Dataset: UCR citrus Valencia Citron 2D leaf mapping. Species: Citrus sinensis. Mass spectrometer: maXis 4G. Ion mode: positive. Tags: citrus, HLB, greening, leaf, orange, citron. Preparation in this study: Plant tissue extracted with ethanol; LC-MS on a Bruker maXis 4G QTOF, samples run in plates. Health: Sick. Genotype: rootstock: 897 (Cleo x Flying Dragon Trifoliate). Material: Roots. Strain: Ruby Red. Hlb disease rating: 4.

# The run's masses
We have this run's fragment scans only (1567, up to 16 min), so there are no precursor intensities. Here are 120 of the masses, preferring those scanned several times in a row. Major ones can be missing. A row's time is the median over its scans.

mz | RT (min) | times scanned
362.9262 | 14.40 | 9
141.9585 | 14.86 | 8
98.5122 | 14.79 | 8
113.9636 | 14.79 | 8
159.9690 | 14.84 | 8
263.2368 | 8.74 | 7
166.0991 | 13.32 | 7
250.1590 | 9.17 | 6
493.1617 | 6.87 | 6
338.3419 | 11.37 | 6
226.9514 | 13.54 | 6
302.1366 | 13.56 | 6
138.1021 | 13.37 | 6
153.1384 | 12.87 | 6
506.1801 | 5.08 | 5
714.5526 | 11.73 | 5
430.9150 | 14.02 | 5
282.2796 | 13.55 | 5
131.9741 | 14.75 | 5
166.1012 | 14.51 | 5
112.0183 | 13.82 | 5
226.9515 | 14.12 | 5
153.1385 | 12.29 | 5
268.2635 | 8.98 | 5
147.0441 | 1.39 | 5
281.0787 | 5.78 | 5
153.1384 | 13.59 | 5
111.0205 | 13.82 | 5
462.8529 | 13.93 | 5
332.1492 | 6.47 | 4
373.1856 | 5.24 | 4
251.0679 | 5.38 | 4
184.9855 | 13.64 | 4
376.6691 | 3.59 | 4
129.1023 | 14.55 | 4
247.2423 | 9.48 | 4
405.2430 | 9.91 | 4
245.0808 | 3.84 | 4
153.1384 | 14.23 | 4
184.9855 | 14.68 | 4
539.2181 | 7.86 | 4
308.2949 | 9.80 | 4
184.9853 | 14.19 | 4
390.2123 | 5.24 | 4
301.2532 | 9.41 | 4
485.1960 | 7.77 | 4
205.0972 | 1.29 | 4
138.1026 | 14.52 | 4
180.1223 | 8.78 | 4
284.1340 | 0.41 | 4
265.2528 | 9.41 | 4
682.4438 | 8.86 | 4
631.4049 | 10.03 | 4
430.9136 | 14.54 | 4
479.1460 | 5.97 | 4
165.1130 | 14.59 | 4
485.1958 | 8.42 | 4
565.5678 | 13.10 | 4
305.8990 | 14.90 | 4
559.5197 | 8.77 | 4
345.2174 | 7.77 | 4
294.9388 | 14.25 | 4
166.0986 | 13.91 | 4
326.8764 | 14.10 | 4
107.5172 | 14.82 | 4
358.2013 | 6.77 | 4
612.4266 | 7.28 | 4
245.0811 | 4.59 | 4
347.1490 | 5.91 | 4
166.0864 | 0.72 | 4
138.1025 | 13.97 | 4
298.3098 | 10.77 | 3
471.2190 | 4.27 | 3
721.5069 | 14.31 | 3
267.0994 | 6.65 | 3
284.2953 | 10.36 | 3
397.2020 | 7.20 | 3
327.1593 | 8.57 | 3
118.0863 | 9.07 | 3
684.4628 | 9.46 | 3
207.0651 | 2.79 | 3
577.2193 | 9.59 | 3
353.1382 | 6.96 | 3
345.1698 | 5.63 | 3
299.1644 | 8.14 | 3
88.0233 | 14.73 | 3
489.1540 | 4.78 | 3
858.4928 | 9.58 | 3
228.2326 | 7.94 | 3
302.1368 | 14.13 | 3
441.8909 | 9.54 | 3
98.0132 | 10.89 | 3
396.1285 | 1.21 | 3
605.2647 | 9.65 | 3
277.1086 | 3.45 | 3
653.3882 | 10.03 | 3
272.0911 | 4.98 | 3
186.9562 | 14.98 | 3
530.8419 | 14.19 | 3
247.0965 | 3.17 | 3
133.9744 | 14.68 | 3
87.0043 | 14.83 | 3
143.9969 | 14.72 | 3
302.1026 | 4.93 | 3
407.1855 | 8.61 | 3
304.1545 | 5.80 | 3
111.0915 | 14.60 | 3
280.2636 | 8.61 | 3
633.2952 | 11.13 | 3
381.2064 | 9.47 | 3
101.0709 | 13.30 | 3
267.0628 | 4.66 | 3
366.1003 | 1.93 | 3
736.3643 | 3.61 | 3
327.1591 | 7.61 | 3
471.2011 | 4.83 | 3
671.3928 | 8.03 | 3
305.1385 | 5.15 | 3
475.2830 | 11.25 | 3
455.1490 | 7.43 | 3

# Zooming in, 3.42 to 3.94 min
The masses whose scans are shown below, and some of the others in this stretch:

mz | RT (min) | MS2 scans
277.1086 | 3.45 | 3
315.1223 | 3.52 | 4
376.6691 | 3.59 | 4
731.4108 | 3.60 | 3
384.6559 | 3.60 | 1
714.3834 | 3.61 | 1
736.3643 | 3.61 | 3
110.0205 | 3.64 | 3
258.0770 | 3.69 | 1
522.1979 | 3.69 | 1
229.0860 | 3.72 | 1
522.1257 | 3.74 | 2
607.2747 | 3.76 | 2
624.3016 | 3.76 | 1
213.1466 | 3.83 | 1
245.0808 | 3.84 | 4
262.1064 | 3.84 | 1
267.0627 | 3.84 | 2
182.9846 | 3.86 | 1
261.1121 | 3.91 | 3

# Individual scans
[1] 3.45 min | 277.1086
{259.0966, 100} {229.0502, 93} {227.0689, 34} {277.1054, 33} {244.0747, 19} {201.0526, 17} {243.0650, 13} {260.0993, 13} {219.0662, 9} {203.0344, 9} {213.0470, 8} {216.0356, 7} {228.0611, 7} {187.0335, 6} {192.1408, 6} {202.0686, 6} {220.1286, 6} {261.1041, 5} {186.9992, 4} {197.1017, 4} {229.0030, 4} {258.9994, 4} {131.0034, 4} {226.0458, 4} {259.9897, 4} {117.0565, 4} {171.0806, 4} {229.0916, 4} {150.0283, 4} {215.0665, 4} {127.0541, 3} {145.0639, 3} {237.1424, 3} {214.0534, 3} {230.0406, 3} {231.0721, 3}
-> C15H17O5+; most likely C15H16O5 as [M+H]+. No structure assigned. Estimated probability 0.95. Likely class: Coumarins and derivatives.
Fragment ions:
- m/z 201.0526 C12H9O3+
- m/z 203.0344 C11H7O4+
- m/z 219.0662 C12H11O4+
- m/z 227.0689 C14H11O3+
- m/z 229.0502 C13H9O4+
- m/z 243.0650 C14H11O4+
- m/z 259.0966 C15H15O4+
- m/z 277.1054 C15H17O5+ (precursor)

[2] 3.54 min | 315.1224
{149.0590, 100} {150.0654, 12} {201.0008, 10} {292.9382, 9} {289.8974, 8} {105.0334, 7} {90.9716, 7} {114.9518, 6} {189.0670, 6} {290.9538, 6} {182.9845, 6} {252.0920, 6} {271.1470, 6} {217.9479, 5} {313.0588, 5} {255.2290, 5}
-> [M+H]+ of C18H18O5; best candidate, uncertain: Diethylene glycol dibenzoate, O=C(OCCOCCOC(=O)c1ccccc1)c1ccccc1. Estimated probability 0.56.
Fragment ions:
- m/z 105.0334 C7H5O+
- m/z 149.0590 C9H9O2+
Candidates for C18H18O5 [M+H]+, with the chance of each:
- Diethylene glycol dibenzoate, O=C(OCCOCCOC(=O)c1ccccc1)c1ccccc1: 0.56
- none of these: 0.44

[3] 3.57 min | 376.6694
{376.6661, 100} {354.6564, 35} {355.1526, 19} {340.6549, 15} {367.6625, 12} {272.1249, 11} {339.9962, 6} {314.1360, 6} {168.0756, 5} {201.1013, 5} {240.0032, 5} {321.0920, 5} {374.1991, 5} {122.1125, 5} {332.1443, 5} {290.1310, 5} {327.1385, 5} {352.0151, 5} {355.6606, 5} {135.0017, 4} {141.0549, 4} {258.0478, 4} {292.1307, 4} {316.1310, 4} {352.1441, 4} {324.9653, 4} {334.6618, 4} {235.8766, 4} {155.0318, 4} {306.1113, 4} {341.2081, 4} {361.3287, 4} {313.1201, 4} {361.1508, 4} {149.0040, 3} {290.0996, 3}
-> Likely inorganic or metal-containing ion. A better scan would help confirm this. Estimated probability 0.73.

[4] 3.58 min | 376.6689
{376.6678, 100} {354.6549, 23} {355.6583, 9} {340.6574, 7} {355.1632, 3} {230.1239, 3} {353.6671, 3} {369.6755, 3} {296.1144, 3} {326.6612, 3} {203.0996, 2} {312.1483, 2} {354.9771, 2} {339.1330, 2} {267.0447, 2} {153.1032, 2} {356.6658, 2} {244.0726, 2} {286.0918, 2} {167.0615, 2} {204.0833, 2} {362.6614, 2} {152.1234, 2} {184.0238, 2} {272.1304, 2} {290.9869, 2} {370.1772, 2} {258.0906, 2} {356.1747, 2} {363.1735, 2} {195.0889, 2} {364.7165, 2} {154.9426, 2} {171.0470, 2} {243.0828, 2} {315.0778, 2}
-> Likely inorganic or metal-containing ion. A better scan would help confirm this. Estimated probability 0.77.

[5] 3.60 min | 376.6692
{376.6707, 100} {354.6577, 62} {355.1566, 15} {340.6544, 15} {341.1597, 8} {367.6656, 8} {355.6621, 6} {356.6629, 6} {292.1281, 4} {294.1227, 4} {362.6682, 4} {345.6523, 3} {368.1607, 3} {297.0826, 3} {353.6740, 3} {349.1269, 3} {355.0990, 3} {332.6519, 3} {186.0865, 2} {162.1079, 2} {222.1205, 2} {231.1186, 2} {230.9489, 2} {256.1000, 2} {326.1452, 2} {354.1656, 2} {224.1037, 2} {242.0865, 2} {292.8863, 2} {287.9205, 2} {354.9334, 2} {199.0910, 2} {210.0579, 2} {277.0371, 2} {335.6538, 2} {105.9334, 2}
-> Likely inorganic or metal-containing ion. A better scan would help confirm this. Estimated probability 0.76.

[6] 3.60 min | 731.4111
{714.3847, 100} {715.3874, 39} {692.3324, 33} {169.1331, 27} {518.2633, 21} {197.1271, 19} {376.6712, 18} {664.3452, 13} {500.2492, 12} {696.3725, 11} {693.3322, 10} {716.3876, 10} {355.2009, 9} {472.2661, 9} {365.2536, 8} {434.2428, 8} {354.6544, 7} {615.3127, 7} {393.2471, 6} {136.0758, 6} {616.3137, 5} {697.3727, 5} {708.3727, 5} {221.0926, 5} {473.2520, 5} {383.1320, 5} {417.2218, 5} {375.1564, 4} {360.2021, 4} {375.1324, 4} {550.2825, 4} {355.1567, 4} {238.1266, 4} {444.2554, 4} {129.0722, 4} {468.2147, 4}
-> C35H55N8O9+; most likely C35H51N7O9 as [M+NH4]+. No structure assigned. A better scan would help confirm this. Estimated probability 0.77.
Fragment ions:
- m/z 136.0758 C8H10NO+
- m/z 169.1331 C9H17N2O+
- m/z 221.0926 C11H13N2O3+
- m/z 518.2633 C25H36N5O7+
- m/z 615.3127 C30H43N6O8+
- m/z 664.3452 C34H46N7O7+
- m/z 696.3725 C35H50N7O8+
- m/z 714.3847 C35H52N7O9+

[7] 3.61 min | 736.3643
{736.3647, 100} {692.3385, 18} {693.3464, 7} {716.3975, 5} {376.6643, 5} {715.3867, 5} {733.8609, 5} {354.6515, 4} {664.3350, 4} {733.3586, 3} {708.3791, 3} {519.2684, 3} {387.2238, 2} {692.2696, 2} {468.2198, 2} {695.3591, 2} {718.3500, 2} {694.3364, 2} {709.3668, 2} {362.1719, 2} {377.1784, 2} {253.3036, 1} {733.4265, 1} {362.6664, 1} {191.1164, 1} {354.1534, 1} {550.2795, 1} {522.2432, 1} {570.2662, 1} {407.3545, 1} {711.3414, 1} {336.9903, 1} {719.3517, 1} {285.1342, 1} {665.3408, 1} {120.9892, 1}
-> Elutes with scan 6, and together they fit one molecule, C35H51N7O9, as [M+NH4]+ there and [M+Na]+ here. That would make the ion C35H51N7NaO9+.

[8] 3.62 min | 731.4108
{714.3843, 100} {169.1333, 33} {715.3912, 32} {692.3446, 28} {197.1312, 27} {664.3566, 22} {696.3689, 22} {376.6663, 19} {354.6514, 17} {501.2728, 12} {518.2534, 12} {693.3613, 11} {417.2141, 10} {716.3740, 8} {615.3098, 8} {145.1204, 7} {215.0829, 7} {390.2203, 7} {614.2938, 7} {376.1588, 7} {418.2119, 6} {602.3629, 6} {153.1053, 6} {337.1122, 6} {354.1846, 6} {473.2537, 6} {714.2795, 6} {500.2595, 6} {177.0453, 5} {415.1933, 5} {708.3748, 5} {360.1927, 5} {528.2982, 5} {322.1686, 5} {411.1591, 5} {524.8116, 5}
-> C35H55N8O9+; most likely C35H51N7O9 as [M+NH4]+. No structure assigned. A better scan would help confirm this. Estimated probability 0.77.
Fragment ions:
- m/z 169.1333 C9H17N2O+
- m/z 197.1312 C15H17+
- m/z 322.1686 C18H20N5O+
- m/z 602.3629 C30H48N7O6+
- m/z 614.2938 C29H40N7O8+
- m/z 615.3098 C30H43N6O8+
- m/z 696.3689 C35H50N7O8+
- m/z 714.3843 C35H52N7O9+

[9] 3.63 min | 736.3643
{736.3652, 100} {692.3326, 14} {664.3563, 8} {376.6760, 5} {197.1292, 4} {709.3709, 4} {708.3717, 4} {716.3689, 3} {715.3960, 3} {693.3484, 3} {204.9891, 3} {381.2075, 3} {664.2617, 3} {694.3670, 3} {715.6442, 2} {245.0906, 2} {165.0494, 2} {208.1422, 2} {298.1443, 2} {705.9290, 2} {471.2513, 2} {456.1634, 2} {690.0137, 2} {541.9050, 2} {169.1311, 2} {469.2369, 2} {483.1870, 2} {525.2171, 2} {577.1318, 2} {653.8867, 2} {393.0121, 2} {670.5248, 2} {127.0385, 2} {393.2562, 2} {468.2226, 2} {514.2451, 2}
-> Comes out with scan 6, and together they fit one molecule, C35H51N7O9, as [M+NH4]+ there and [M+Na]+ here. The ion is then C35H51N7NaO9+.
Fragment ions:
- m/z 127.0385 C6H7O3+
- m/z 169.1311 C7H18N2NaO+
- m/z 692.3326 C33H47N7NaO8+
- m/z 708.3717 C34H51N7NaO8+
- m/z 736.3652 C35H51N7NaO9+ (precursor)

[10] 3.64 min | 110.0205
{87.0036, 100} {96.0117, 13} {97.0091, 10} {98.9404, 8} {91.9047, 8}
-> Likely inorganic or metal-containing ion. A better scan would help confirm this. Estimated probability 0.89.

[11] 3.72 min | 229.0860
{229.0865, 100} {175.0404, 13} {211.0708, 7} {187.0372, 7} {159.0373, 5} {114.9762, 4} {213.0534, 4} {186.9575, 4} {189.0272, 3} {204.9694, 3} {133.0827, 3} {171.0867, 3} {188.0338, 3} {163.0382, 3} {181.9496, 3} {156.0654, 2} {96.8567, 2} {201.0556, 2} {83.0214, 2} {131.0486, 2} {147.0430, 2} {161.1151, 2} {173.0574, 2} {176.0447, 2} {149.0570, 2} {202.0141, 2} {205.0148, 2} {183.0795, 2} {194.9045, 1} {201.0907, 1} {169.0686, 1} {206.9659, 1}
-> C14H13O3+; most likely C14H12O3 as [M+H]+. No structure assigned.

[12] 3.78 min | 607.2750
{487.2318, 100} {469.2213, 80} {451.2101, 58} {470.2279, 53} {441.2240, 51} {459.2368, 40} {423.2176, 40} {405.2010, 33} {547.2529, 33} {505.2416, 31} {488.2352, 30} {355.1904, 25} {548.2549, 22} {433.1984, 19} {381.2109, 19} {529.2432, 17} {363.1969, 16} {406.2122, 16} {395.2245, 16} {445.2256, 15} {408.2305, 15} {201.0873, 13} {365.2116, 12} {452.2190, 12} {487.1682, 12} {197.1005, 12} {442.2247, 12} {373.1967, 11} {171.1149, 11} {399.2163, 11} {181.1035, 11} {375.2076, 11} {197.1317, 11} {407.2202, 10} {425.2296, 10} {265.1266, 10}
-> C31H43O12+; most likely C31H42O12 as [M+H]+. No structure assigned. Estimated probability 0.94.
Fragment ions:
- m/z 197.1005 C7H17O6+
- m/z 197.1317 C15H17+
- m/z 265.1266 C11H21O7+
- m/z 355.1904 C22H27O4+
- m/z 363.1969 C24H27O3+
- m/z 365.2116 C24H29O3+
- m/z 381.2109 C17H33O9+
- m/z 399.2163 C24H31O5+
- m/z 407.2202 C26H31O4+
- m/z 423.2176 C26H31O5+
- m/z 425.2296 C26H33O5+
- m/z 441.2240 C26H33O6+
- m/z 459.2368 C26H35O7+
- m/z 469.2213 C27H33O7+
- m/z 487.2318 C27H35O8+
- m/z 505.2416 C27H37O9+
- m/z 529.2432 C29H37O9+
- m/z 547.2529 C29H39O10+

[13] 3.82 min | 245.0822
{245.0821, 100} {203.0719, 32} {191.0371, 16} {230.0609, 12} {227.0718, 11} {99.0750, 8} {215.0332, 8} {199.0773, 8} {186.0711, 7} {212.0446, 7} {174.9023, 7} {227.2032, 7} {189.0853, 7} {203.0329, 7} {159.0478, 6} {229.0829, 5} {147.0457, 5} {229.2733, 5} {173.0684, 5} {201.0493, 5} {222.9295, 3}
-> Ion formula C14H13O4+; adduct and structure open. A better scan would help confirm this.

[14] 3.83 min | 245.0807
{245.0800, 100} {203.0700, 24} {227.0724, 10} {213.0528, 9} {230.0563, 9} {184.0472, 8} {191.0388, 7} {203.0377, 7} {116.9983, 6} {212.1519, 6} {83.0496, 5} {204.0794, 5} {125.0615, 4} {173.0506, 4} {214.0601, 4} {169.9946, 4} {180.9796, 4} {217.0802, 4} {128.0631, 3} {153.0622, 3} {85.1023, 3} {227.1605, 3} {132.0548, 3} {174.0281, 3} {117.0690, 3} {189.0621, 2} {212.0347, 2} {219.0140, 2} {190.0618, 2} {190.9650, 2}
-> Ion formula C14H13O4+; adduct and structure open.

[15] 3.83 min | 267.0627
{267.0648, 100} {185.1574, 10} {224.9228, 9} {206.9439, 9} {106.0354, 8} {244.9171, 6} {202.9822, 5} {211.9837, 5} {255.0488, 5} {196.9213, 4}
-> Ion formula probably C14H12NaO4+. This ion alone may not settle the call.

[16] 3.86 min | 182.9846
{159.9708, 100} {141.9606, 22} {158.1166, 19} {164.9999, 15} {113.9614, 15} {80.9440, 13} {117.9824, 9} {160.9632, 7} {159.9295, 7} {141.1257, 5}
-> Likely inorganic or metal-containing ion. Estimated probability 0.80.

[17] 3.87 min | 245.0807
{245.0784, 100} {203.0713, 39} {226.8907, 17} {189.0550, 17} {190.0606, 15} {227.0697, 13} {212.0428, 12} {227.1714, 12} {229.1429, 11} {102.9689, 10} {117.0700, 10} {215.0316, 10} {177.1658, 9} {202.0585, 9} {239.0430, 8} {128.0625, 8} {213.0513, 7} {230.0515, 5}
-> Ion formula C14H13O4+; adduct and structure open.

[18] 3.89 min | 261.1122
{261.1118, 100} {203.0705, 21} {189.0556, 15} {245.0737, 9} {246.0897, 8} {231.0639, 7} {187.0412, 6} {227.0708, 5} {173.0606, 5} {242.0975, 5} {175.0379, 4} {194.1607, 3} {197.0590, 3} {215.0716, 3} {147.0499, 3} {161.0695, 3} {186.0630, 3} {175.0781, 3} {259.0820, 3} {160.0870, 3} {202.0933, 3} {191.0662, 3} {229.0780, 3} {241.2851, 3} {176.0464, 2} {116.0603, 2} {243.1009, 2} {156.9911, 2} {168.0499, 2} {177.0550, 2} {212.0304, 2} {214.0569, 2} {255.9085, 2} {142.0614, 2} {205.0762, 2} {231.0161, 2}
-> Ion formula C15H17O4+; adduct and structure open. Estimated probability 0.98.
Fragment ions:
- m/z 173.0606 C11H9O2+
- m/z 175.0379 C10H7O3+
- m/z 177.0550 C10H9O3+
- m/z 189.0556 C11H9O3+
- m/z 197.0590 C13H9O2+
- m/z 203.0705 C12H11O3+
- m/z 215.0716 C13H11O3+
- m/z 227.0708 C14H11O3+
- m/z 231.0639 C13H11O4+
- m/z 261.1118 C15H17O4+ (precursor)

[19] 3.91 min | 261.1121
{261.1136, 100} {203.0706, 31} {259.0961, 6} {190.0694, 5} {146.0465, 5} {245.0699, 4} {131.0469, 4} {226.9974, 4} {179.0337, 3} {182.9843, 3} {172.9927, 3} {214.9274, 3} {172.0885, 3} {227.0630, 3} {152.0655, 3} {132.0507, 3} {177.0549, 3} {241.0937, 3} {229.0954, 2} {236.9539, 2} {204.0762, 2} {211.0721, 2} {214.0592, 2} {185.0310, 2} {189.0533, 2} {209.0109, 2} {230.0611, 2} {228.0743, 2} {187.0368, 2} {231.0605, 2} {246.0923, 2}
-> Ion formula probably C15H17O4+.

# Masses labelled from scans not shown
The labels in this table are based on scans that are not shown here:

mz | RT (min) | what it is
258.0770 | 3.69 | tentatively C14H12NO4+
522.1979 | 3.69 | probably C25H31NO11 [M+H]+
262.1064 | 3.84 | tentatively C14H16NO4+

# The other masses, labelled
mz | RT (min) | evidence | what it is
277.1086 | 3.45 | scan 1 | probably C15H16O5 [M+H]+
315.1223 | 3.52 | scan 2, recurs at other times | tentatively Diethylene glycol dibenzoate, C18H18O5 [M+H]+, usually a lab contaminant (perhaps background, or a peak's tail)
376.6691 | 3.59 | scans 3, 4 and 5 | probably an inorganic or metal-containing ion
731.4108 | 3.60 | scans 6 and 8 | probably C35H51N7O9 [M+NH4]+
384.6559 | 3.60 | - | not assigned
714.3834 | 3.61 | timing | probably [M+H]+ of the molecule that gives 731.4108 (C35H51N7O9)
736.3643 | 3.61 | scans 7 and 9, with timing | probably [M+Na]+ of the molecule that gives 731.4108 (C35H51N7O9)
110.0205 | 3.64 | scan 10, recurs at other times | probably an inorganic or metal-containing ion (perhaps background, or a peak's tail)
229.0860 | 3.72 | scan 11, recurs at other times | probably C14H12O3 [M+H]+ (perhaps background, or a peak's tail)
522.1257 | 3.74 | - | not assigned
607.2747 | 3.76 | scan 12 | probably C31H42O12 [M+H]+
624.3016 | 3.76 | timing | probably [M+NH4]+ of the molecule that gives 607.2747 (C31H42O12)
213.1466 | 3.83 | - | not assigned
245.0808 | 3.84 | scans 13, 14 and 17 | probably C14H13O4+
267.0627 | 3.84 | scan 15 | tentatively C14H12NaO4+
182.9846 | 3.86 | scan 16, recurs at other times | probably an inorganic or metal-containing ion (perhaps background, or a peak's tail)
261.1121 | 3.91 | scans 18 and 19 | C15H17O4+

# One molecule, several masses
- At 3.60 min, 3 masses probably come from one molecule, C35H51N7O9: 731.4108 [M+NH4]+, 714.3834 [M+H]+ and 736.3643 [M+Na]+.
- At 3.76 min, 2 masses probably come from one molecule, C31H42O12: 607.2747 [M+H]+ and 624.3016 [M+NH4]+.